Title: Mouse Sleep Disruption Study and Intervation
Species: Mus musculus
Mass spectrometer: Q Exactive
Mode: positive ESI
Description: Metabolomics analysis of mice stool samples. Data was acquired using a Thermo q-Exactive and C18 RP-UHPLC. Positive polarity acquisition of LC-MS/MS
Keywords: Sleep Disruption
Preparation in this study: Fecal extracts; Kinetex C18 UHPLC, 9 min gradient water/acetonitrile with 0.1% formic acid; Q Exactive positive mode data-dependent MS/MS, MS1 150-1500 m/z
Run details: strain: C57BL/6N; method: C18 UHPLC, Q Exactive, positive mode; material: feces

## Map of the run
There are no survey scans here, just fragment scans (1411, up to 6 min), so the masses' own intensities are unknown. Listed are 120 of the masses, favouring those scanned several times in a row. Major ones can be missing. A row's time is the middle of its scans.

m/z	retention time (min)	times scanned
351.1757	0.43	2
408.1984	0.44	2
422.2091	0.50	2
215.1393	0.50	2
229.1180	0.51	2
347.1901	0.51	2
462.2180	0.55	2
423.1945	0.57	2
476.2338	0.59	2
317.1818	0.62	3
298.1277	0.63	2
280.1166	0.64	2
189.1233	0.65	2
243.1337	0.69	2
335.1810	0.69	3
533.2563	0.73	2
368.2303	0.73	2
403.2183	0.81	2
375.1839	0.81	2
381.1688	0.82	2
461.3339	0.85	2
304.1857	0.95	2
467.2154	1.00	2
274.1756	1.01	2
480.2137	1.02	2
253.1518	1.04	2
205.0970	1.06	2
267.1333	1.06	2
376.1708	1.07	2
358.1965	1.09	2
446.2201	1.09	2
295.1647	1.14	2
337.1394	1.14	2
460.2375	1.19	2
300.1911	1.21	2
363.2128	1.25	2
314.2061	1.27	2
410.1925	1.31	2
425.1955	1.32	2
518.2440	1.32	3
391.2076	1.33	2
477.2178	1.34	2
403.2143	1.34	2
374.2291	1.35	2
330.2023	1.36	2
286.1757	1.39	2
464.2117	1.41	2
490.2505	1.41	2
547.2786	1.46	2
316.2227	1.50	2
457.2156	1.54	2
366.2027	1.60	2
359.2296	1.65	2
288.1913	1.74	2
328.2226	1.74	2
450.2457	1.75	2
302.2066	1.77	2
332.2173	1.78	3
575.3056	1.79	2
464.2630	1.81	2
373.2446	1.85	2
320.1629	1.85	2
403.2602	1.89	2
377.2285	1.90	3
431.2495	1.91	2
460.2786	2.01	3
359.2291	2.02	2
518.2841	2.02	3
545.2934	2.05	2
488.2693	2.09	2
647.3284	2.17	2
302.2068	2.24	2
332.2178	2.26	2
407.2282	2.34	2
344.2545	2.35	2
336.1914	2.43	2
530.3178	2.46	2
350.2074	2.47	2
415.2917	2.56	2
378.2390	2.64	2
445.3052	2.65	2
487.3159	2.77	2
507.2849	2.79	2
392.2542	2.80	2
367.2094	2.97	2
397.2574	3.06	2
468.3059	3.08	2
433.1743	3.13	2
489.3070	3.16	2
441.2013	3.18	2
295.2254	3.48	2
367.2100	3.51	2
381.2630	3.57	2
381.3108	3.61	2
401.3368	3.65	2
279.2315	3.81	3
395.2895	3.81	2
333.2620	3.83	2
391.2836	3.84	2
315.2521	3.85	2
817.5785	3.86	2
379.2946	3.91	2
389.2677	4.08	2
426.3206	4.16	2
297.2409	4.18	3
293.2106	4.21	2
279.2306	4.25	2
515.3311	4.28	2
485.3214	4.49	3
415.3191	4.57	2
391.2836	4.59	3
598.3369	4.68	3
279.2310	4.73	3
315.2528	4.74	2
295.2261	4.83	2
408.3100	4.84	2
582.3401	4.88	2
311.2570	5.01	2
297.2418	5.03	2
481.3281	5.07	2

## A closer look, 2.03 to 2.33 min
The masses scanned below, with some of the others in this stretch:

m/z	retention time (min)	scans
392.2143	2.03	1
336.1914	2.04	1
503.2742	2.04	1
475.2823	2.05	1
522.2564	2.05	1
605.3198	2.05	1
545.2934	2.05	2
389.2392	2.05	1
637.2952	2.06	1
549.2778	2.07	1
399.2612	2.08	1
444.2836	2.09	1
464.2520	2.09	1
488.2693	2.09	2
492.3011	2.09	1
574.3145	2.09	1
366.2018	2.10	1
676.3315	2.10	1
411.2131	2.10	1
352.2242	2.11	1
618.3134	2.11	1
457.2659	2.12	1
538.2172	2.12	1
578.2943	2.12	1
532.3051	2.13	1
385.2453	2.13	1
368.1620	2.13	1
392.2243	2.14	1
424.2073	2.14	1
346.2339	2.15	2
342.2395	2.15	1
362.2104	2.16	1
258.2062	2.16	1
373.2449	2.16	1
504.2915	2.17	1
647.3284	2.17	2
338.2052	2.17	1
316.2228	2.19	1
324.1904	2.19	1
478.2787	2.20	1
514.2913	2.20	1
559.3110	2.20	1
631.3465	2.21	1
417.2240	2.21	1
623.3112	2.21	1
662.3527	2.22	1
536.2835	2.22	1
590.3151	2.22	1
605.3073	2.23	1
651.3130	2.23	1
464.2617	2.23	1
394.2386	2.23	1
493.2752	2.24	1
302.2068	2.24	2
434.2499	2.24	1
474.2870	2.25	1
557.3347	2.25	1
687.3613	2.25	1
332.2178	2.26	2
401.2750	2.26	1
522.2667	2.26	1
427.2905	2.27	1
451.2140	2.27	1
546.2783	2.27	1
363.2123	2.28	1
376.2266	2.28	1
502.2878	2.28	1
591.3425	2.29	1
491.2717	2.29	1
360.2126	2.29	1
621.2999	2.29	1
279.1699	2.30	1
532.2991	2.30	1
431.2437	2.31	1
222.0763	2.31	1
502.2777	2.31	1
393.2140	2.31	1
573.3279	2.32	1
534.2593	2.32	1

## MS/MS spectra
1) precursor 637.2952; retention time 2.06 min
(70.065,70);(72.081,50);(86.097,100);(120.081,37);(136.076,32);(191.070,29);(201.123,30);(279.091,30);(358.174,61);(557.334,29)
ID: By mass alone: 86.097 C5H12N+, 72.081 C4H10N+, 70.065 C4H8N+. Possible markers: 86.097 (leucine or isoleucine immonium), 70.065 (proline immonium). No formula scored well. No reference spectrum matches.

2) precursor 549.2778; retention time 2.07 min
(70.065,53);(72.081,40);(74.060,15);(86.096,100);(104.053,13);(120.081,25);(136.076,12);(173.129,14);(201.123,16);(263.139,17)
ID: By mass alone: 86.096 C5H12N+, 74.060 C3H8NO+, 72.081 C4H10N+, 70.065 C4H8N+. Possible markers: 86.096 (leucine or isoleucine immonium), 70.065 (proline immonium). No formula scored well. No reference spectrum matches.

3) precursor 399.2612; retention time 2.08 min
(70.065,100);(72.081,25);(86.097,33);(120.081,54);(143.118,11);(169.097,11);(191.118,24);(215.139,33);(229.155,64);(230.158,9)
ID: [M+H]+ of C19H34N4O5; a weak lead is CCC(C)C(NC(=O)C1CCCN1C(=O)C(NC(=O)C(C)N)C(C)C)C(=O)O or something close to it.
Structure candidates for C19H34N4O5 [M+H]+, most likely first: CCC(C)C(NC(=O)C1CCCN1C(=O)C(NC(=O)C(C)N)C(C)C)C(=O)O (0.12); CCC(C)C(NC(=O)C1CCCN1C(=O)C(C)NC(=O)C(N)C(C)C)C(=O)O (in silico) (0.04); something else (0.84)
Annotated peaks: 70.065: C4H8N+; 72.081: C4H10N+; 86.097: C5H12N+; 143.118: C7H15N2O+; 169.097: C8H13N2O2+; 191.118: C11H15N2O+; 215.139: C10H19N2O3+; 229.155: C11H21N2O3+

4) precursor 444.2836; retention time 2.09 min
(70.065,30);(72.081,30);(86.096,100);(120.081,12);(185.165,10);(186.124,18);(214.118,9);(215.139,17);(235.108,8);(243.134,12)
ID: Tentative composition C20H38N5O6+.
Annotated peaks: 70.065: C4H8N+; 72.081: C4H10N+; 86.096: C5H12N+; 185.165: C10H21N2O+; 186.124: C8H16N3O2+; 214.118: C9H16N3O3+; 215.139: C10H19N2O3+; 235.108: C12H15N2O3+; 243.134: C11H19N2O4+

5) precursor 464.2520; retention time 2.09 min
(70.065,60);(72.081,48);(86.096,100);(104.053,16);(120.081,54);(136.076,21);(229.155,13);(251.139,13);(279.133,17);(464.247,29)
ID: By mass alone: 86.096 C5H12N+, 72.081 C4H10N+, 70.065 C4H8N+. Possible markers: 86.096 (leucine or isoleucine immonium), 70.065 (proline immonium). No formula scored well. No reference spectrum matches.

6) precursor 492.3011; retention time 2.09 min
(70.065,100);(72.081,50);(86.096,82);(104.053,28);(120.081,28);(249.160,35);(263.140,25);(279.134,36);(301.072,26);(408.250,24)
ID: By mass alone: 86.096 C5H12N+, 72.081 C4H10N+, 70.065 C4H8N+. Possible markers: 86.096 (leucine or isoleucine immonium), 70.065 (proline immonium). No formula scored well. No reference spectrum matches.

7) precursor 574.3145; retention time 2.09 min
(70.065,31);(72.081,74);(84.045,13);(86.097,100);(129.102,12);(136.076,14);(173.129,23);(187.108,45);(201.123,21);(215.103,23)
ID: By mass alone: 86.097 C5H12N+, 84.045 C4H6NO+, 72.081 C4H10N+, 70.065 C4H8N+. Possible markers: 86.097 (leucine or isoleucine immonium), 70.065 (proline immonium). No formula scored well. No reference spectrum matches.

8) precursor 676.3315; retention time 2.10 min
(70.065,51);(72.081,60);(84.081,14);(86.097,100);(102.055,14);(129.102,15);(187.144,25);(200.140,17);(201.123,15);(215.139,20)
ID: By mass alone: 102.055 C4H8NO2+, 86.097 C5H12N+, 84.081 C5H10N+, 72.081 C4H10N+, 70.065 C4H8N+. Possible markers: 86.097 (leucine or isoleucine immonium), 70.065 (proline immonium). No formula scored well. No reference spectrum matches.

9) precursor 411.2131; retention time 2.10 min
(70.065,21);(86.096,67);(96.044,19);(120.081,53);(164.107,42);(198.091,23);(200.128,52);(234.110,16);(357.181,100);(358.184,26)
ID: Likely formula C20H30N2O7 ([M+H]+, ion C20H31N2O7+). A better scan would help confirm this.
Annotated peaks: 70.065: C4H8N+; 86.096: C5H12N+; 96.044: C5H6NO+; 164.107: C10H14NO+; 198.091: C13H12NO+; 200.128: C10H18NO3+; 357.181: C20H25N2O4+ (loss of 3 H2O)

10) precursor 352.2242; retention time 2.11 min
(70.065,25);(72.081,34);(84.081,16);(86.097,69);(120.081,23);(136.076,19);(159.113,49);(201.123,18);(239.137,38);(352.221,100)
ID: By mass alone: 86.097 C5H12N+, 84.081 C5H10N+, 72.081 C4H10N+, 70.065 C4H8N+. Possible markers: 86.097 (leucine or isoleucine immonium), 84.081 (lysine or pipecolate immonium), 70.065 (proline immonium). No formula scored well. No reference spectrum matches.

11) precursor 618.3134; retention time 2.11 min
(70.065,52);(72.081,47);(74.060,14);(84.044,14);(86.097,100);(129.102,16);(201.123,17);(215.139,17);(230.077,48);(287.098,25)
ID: By mass alone: 86.097 C5H12N+, 84.044 C4H6NO+, 74.060 C3H8NO+, 72.081 C4H10N+, 70.065 C4H8N+. Possible markers: 86.097 (leucine or isoleucine immonium), 70.065 (proline immonium). No formula scored well. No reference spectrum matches.

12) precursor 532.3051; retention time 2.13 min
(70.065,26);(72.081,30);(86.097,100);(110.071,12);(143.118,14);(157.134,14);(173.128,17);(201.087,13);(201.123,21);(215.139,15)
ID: Likely formula C25H43N5O6 ([M+Na]+, ion C25H43N5NaO6+).
Annotated peaks: 70.065: C4H8N+; 72.081: C4H10N+; 86.097: C5H12N+; 110.071: C5H8N3+; 143.118: C7H15N2O+; 157.134: C8H17N2O+; 173.128: C8H17N2O2+

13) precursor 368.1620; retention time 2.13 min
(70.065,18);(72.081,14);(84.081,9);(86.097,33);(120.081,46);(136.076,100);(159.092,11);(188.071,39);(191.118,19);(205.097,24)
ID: [M+H]+ of C20H21N3O4; a weak lead is YW dipeptide, NC(Cc1ccc(O)cc1)C(=O)NC(Cc1c[nH]c2ccccc12)C(=O)O or something close to it.
Annotated peaks: 70.065: C4H8N+; 72.081: C4H10N+; 84.081: C5H10N+; 86.097: C5H12N+; 136.076: C8H10NO+; 159.092: C10H11N2+; 188.071: C11H10NO2+; 191.118: C11H15N2O+; 205.097: C11H13N2O2+

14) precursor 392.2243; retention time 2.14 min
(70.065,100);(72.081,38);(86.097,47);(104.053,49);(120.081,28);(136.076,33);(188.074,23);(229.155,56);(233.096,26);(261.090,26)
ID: By mass alone: 86.097 C5H12N+, 72.081 C4H10N+, 70.065 C4H8N+. Possible markers: 86.097 (leucine or isoleucine immonium), 70.065 (proline immonium). No formula scored well. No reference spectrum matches.

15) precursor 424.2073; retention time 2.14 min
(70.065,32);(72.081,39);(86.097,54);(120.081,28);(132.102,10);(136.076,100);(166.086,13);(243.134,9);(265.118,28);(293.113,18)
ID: [M+H]+ of C20H29N3O7; a weak lead is Tyr-Ile-Glu, CCC(C)C(NC(=O)C(N)Cc1ccc(O)cc1)C(=O)NC(CCC(=O)O)C(=O)O or something close to it.
Annotated peaks: 70.065: C4H8N+; 72.081: C4H10N+; 86.097: C5H12N+; 132.102: C6H14NO2+; 136.076: C8H10NO+; 166.086: C9H12NO2+; 243.134: C11H19N2O4+; 265.118: C13H17N2O4+; 293.113: C14H17N2O5+

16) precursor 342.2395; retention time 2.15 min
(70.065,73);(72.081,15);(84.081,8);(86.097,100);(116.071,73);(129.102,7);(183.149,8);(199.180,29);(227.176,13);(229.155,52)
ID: Likely formula C17H31N3O4 ([M+H]+, ion C17H32N3O4+). Class: Carboxylic acids and derivatives.
Structure candidates for C17H31N3O4 [M+H]+, most likely first: diprotin A, CCC(C)C(N)C(=O)N1CCCC1C(=O)NC(C(=O)O)C(C)CC (0.13); Ile-Leu-Pro, CCC(C)C(N)C(=O)NC(CC(C)C)C(=O)N1CCCC1C(=O)O (0.05); Ile-Ile-Pro, CCC(C)C(N)C(=O)NC(C(=O)N1CCCC1C(=O)O)C(C)CC (0.04); something else (0.78)
Annotated peaks: 70.065: C4H8N+; 72.081: C4H10N+; 84.081: C5H10N+; 86.097: C5H12N+; 116.071: C5H10NO2+; 183.149: C10H19N2O+; 199.180: C11H23N2O+; 227.176: C12H23N2O2+; 229.155: C11H21N2O3+

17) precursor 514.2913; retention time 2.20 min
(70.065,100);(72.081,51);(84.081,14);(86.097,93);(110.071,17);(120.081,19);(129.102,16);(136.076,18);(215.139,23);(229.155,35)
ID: Tentative composition C23H40N5O8+.
Annotated peaks: 70.065: C4H8N+; 72.081: C4H10N+; 84.081: C5H10N+; 86.097: C5H12N+; 110.071: C5H8N3+; 136.076: C8H10NO+; 215.139: C10H19N2O3+; 229.155: C11H21N2O3+

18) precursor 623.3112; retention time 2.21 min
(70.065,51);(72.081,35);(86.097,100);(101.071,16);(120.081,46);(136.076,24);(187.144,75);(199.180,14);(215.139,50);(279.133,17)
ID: By mass alone: 101.071 C4H9N2O+, 86.097 C5H12N+, 72.081 C4H10N+, 70.065 C4H8N+. Possible markers: 86.097 (leucine or isoleucine immonium), 70.065 (proline immonium). No formula scored well. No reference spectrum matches.

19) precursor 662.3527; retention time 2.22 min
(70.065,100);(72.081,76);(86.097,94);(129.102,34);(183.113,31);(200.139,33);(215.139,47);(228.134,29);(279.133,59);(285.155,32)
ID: Likely formula C31H47N7O9 ([M+H]+, ion C31H48N7O9+).
Structure candidates for C31H47N7O9 [M+H]+, most likely first: CC(C)C(NC(=O)C(N)CCC(N)=O)C(=O)NCC(=O)NC(C(=O)N1CCCC1C(=O)NC(Cc1ccc(O)cc1)C(=O)O)C(C)C (in silico) (0.19); something else (0.81)
Annotated peaks: 70.065: C4H8N+; 72.081: C4H10N+; 86.097: C5H12N+; 183.113: C9H15N2O2+; 200.139: C9H18N3O2+; 215.139: C10H19N2O3+; 228.134: C10H18N3O3+

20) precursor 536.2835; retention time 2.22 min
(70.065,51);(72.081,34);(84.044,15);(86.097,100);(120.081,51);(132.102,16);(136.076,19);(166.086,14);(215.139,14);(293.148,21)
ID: By mass alone: 86.097 C5H12N+, 84.044 C4H6NO+, 72.081 C4H10N+, 70.065 C4H8N+. Possible markers: 86.097 (leucine or isoleucine immonium), 84.044 (glutamate or glutamine fragment), 70.065 (proline immonium). No formula scored well. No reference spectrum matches.

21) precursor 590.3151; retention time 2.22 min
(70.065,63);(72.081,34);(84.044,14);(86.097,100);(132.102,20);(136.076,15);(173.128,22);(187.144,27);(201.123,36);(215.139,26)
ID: Tentative composition C30H49NNaO7S+. The call may need more than this one scan.
Annotated peaks: 70.065: C4H8N+; 72.081: C4H10N+; 84.044: C4H6NO+; 86.097: C5H12N+; 132.102: C6H14NO2+; 136.076: C8H10NO+; 201.123: C12H18NaO+; 215.139: C13H20NaO+

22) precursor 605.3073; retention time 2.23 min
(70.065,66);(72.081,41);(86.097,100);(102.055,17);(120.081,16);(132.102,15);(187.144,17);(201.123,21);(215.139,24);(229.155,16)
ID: By mass alone: 102.055 C4H8NO2+, 86.097 C5H12N+, 72.081 C4H10N+, 70.065 C4H8N+. Possible markers: 86.097 (leucine or isoleucine immonium), 70.065 (proline immonium). No formula scored well. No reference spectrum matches.

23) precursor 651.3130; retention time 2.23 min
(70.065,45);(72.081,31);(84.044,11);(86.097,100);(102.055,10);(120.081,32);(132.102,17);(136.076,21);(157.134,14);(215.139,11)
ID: By mass alone: 102.055 C4H8NO2+, 86.097 C5H12N+, 84.044 C4H6NO+, 72.081 C4H10N+, 70.065 C4H8N+. Possible markers: 86.097 (leucine or isoleucine immonium), 70.065 (proline immonium). No formula scored well. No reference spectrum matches.

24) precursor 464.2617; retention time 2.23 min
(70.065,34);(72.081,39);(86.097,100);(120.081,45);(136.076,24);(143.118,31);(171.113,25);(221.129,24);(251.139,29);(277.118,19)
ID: By mass alone: 86.097 C5H12N+, 72.081 C4H10N+, 70.065 C4H8N+. Possible markers: 86.097 (leucine or isoleucine immonium), 70.065 (proline immonium). No formula scored well. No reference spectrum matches.

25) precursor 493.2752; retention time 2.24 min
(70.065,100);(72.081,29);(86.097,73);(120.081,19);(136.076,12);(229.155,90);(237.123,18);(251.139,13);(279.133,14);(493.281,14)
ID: By mass alone: 86.097 C5H12N+, 72.081 C4H10N+, 70.065 C4H8N+. Possible markers: 86.097 (leucine or isoleucine immonium), 70.065 (proline immonium). Candidate ion formulas, none certain: C22H41N2O10+, score 0.10. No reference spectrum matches.

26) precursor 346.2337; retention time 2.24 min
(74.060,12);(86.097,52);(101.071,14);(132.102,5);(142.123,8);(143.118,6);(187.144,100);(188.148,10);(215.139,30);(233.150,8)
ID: Likely formula C16H31N3O5 ([M+H]+, ion C16H32N3O5+).
Structure candidates for C16H31N3O5 [M+H]+, most likely first: Thr-Ile-Ile, CCC(C)C(NC(=O)C(NC(=O)C(N)C(C)O)C(C)CC)C(=O)O (0.13); Thr-Ile-Leu, CCC(C)C(NC(=O)C(N)C(C)O)C(=O)NC(CC(C)C)C(=O)O (0.07); Thr-Leu-Ile, CCC(C)C(NC(=O)C(CC(C)C)NC(=O)C(N)C(C)O)C(=O)O (0.05); something else (0.75)
Annotated peaks: 74.060: C3H8NO+; 86.097: C5H12N+; 101.071: C4H9N2O+; 132.102: C6H14NO2+; 142.123: C8H16NO+; 143.118: C7H15N2O+; 187.144: C9H19N2O2+; 215.139: C10H19N2O3+; 233.150: C10H21N2O4+

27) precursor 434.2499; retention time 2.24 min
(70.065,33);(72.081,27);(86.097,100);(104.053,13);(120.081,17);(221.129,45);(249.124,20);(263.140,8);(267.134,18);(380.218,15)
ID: Precursor loses 3 H2O to 380.218. By mass alone: 86.097 C5H12N+, 72.081 C4H10N+, 70.065 C4H8N+. Possible markers: 86.097 (leucine or isoleucine immonium), 70.065 (proline immonium). No formula scored well. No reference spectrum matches.

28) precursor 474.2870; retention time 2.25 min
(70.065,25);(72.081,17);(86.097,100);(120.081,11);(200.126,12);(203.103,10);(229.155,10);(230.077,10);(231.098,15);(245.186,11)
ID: Tentative composition C21H40N5O7+. A better scan would help confirm this.
Annotated peaks: 70.065: C4H8N+; 72.081: C4H10N+; 86.097: C5H12N+; 203.103: C8H15N2O4+; 229.155: C11H21N2O3+; 230.077: C8H12N3O5+; 231.098: C9H15N2O5+; 245.186: C12H25N2O3+

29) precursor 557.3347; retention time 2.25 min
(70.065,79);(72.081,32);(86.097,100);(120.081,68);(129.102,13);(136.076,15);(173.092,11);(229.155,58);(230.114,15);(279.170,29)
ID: Tentative composition C30H45N4O6+.
Annotated peaks: 70.065: C4H8N+; 72.081: C4H10N+; 86.097: C5H12N+; 136.076: C8H10NO+; 173.092: C7H13N2O3+; 229.155: C11H21N2O3+; 230.114: C9H16N3O4+; 279.170: C15H23N2O3+

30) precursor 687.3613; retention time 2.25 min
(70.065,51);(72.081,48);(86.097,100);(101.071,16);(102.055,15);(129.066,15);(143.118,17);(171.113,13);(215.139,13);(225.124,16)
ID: By mass alone: 102.055 C4H8NO2+, 101.071 C4H9N2O+, 86.097 C5H12N+, 72.081 C4H10N+, 70.065 C4H8N+. Possible markers: 86.097 (leucine or isoleucine immonium), 70.065 (proline immonium). No formula scored well. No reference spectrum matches.

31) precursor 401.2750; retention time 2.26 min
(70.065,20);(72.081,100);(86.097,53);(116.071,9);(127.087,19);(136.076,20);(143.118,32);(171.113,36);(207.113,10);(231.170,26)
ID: [M+H]+ of C19H36N4O5; a weak lead is CCC(C)C(NC(=O)C(NC(=O)C(C)NC(=O)C(N)C(C)C)C(C)C)C(=O)O or something close to it.
Annotated peaks: 70.065: C4H8N+; 72.081: C4H10N+; 86.097: C5H12N+; 116.071: C5H10NO2+; 127.087: C6H11N2O+; 136.076: C8H10NO+; 143.118: C7H15N2O+; 171.113: C8H15N2O2+; 207.113: C11H15N2O2+; 231.170: C11H23N2O3+

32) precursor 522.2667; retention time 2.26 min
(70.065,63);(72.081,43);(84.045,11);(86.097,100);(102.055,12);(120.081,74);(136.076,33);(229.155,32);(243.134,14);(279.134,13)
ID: By mass alone: 102.055 C4H8NO2+, 86.097 C5H12N+, 84.045 C4H6NO+, 72.081 C4H10N+, 70.065 C4H8N+. Possible markers: 86.097 (leucine or isoleucine immonium), 70.065 (proline immonium). No formula scored well. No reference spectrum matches.

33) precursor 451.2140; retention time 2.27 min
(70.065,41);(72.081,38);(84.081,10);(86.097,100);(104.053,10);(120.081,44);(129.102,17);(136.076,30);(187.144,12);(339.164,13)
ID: Tentative composition C21H31N4O7+.
Annotated peaks: 70.065: C4H8N+; 72.081: C4H10N+; 84.081: C5H10N+; 86.097: C5H12N+; 136.076: C8H10NO+; 187.144: C9H19N2O2+; 339.164: C15H23N4O5+

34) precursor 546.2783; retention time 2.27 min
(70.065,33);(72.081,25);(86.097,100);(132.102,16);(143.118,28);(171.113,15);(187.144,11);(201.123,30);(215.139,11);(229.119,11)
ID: Likely formula C23H39N5O10 ([M+H]+, ion C23H40N5O10+). A better scan would help confirm this.
Annotated peaks: 70.065: C4H8N+; 72.081: C4H10N+; 86.097: C5H12N+; 132.102: C6H14NO2+; 143.118: C7H15N2O+; 171.113: C8H15N2O2+; 187.144: C9H19N2O2+; 201.123: C9H17N2O3+; 215.139: C10H19N2O3+; 229.119: C10H17N2O4+

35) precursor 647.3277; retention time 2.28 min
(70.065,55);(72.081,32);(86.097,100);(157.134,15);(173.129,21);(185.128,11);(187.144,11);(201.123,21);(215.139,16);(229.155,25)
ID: By mass alone: 86.097 C5H12N+, 72.081 C4H10N+, 70.065 C4H8N+. Possible markers: 86.097 (leucine or isoleucine immonium), 70.065 (proline immonium). No formula scored well. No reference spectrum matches.

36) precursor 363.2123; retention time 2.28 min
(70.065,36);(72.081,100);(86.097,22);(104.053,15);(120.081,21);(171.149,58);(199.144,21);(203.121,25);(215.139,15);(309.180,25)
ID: Likely formula C16H30N2O7 ([M+H]+, ion C16H31N2O7+). A better scan would help confirm this.
Annotated peaks: 70.065: C4H8N+; 72.081: C4H10N+; 86.097: C5H12N+; 171.149: C9H19N2O+; 199.144: C10H19N2O2+; 215.139: C10H19N2O3+; 309.180: C16H25N2O4+ (loss of 3 H2O)

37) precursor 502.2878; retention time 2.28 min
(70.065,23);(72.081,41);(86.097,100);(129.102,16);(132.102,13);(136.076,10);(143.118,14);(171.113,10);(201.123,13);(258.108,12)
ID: Likely formula C27H39N3O6 ([M+H]+, ion C27H40N3O6+). A better scan would help confirm this.
Annotated peaks: 70.065: C4H8N+; 72.081: C4H10N+; 86.097: C5H12N+; 132.102: C6H14NO2+; 136.076: C8H10NO+; 143.118: C7H15N2O+; 171.113: C8H15N2O2+; 201.123: C9H17N2O3+; 258.108: C10H16N3O5+

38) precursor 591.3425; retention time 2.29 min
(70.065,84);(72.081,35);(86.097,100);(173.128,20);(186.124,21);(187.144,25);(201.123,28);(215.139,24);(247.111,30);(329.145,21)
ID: By mass alone: 86.097 C5H12N+, 72.081 C4H10N+, 70.065 C4H8N+. Possible markers: 86.097 (leucine or isoleucine immonium), 70.065 (proline immonium). No formula scored well. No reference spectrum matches.

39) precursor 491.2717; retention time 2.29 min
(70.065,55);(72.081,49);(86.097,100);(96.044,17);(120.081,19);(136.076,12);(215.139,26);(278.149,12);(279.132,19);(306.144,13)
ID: By mass alone: 86.097 C5H12N+, 72.081 C4H10N+, 70.065 C4H8N+. Possible markers: 86.097 (leucine or isoleucine immonium), 70.065 (proline immonium). No formula scored well. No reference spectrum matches.

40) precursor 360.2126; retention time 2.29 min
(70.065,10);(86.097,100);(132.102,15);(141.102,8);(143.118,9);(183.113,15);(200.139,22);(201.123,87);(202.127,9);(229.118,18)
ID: [M+H]+ of C16H29N3O6; a weak lead is Leu-Asp-Ile, CCC(C)C(NC(=O)C(CC(=O)O)NC(=O)C(N)CC(C)C)C(=O)O or something close to it.
Structure candidates for C16H29N3O6 [M+H]+, most likely first: Leu-Asp-Ile, CCC(C)C(NC(=O)C(CC(=O)O)NC(=O)C(N)CC(C)C)C(=O)O (0.10); Ile-Asp-Ile, CCC(C)C(N)C(=O)NC(CC(=O)O)C(=O)NC(C(=O)O)C(C)CC (0.08); Leu-Asp-Leu, CC(C)CC(N)C(=O)NC(CC(=O)O)C(=O)NC(CC(C)C)C(=O)O (0.06); Ile-Asp-Leu, CCC(C)C(N)C(=O)NC(CC(=O)O)C(=O)NC(CC(C)C)C(=O)O (0.04); something else (0.72)
Annotated peaks: 70.065: C4H8N+; 86.097: C5H12N+; 132.102: C6H14NO2+; 141.102: C7H13N2O+; 143.118: C7H15N2O+; 183.113: C9H15N2O2+; 200.139: C9H18N3O2+; 201.123: C9H17N2O3+; 229.118: C10H17N2O4+

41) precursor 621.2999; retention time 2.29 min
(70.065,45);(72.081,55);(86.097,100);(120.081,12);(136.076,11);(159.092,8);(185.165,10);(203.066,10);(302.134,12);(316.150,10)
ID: By mass alone: 86.097 C5H12N+, 72.081 C4H10N+, 70.065 C4H8N+. Possible markers: 86.097 (leucine or isoleucine immonium), 70.065 (proline immonium). No formula scored well. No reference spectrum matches.

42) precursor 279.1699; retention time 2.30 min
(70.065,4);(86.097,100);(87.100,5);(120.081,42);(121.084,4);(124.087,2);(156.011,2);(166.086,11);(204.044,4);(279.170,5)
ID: Level 2: H-Leu-Phe-OH | C15H22N2O3 | [M+H]+ | C(=O)(O)C(Cc1ccccc1)NC(=O)C(N)CC(C)C Stereochemistry is not determined.
Annotated peaks: 70.065: C4H8N+; 86.097: C5H12N+; 166.086: C9H12NO2+; 279.170: precursor

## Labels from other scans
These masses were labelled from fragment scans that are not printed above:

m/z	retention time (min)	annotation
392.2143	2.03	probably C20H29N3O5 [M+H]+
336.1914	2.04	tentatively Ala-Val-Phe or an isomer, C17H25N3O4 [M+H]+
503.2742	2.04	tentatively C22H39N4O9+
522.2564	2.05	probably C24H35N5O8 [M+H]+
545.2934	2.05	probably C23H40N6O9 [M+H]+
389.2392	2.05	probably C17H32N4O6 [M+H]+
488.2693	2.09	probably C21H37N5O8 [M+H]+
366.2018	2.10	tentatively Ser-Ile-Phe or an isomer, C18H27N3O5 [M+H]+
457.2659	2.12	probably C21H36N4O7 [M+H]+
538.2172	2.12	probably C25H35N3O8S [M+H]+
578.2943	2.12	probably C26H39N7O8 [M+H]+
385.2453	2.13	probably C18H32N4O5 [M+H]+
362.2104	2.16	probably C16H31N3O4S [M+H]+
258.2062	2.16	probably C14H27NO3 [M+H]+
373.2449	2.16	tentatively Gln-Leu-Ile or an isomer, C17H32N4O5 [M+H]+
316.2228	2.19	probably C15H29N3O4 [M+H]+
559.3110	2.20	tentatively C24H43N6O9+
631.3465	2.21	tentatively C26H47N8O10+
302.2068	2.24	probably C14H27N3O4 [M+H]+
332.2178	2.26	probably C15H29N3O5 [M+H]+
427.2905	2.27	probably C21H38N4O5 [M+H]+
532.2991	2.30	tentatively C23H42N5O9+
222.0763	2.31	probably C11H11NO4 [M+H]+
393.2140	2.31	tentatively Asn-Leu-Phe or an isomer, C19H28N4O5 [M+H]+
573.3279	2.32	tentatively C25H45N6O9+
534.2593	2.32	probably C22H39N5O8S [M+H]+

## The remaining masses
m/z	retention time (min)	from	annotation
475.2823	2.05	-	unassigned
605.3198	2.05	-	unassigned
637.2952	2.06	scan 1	unassigned
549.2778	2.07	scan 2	unassigned
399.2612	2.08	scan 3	tentatively CCC(C)C(NC(=O)C1CCCN1C(=O)C(NC(=O)C(C)N)C(C)C)C(=O)O or an isomer, C19H34N4O5 [M+H]+
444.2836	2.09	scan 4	tentatively C20H38N5O6+
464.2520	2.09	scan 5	unassigned
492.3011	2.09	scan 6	unassigned
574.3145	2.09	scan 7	unassigned
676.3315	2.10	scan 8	unassigned
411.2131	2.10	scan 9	probably C20H30N2O7 [M+H]+
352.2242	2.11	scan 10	unassigned
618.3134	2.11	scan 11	unassigned
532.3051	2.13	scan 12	probably C25H43N5O6 [M+Na]+
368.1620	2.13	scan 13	tentatively YW dipeptide or an isomer, C20H21N3O4 [M+H]+
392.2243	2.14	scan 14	unassigned
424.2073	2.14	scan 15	tentatively Tyr-Ile-Glu or an isomer, C20H29N3O7 [M+H]+
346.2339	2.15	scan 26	probably C16H31N3O5 [M+H]+
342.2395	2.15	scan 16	probably C17H31N3O4 [M+H]+
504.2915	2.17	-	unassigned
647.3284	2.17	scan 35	unassigned
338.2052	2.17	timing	probably [M+Na]+ of the molecule that gives 316.2228 (C15H29N3O4)
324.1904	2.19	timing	probably [M+Na]+ of the molecule that gives 302.2068 (C14H27N3O4)
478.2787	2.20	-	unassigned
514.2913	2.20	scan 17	tentatively C23H40N5O8+
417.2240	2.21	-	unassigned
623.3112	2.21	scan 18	unassigned
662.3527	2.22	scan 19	probably C31H47N7O9 [M+H]+
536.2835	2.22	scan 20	unassigned
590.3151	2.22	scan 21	tentatively C30H49NNaO7S+
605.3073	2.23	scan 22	unassigned
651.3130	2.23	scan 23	unassigned
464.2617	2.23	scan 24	unassigned
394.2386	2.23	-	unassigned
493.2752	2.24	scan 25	unassigned
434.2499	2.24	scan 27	unassigned
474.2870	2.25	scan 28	tentatively C21H40N5O7+
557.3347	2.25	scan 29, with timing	probably [2M+H]+ of the molecule that gives 279.1699 (putatively H-Leu-Phe-OH or an isomer)
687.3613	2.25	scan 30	unassigned
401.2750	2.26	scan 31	tentatively CCC(C)C(NC(=O)C(NC(=O)C(C)NC(=O)C(N)C(C)C)C(C)C)C(=O)O or an isomer, C19H36N4O5 [M+H]+
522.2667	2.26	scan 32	unassigned
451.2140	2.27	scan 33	tentatively C21H31N4O7+
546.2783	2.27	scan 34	probably C23H39N5O10 [M+H]+
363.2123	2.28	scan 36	probably C16H30N2O7 [M+H]+
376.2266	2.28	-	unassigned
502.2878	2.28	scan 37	probably C27H39N3O6 [M+H]+
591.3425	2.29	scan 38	unassigned
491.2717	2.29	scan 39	unassigned
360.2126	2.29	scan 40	tentatively Leu-Asp-Ile or an isomer, C16H29N3O6 [M+H]+
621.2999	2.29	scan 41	unassigned
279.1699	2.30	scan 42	putatively H-Leu-Phe-OH or an isomer, C15H22N2O3 [M+H]+
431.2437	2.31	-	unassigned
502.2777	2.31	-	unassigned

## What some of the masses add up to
- At 2.19 min, 2 masses probably come from one molecule, C15H29N3O4: 316.2228 [M+H]+ and 338.2052 [M+Na]+.
- At 2.24 min, 2 masses probably come from one molecule, C14H27N3O4: 302.2068 [M+H]+ and 324.1904 [M+Na]+.
- At 2.30 min, 2 masses probably come from one molecule, putatively H-Leu-Phe-OH or an isomer (C15H22N2O3): 279.1699 [M+H]+ and 557.3347 [2M+H]+.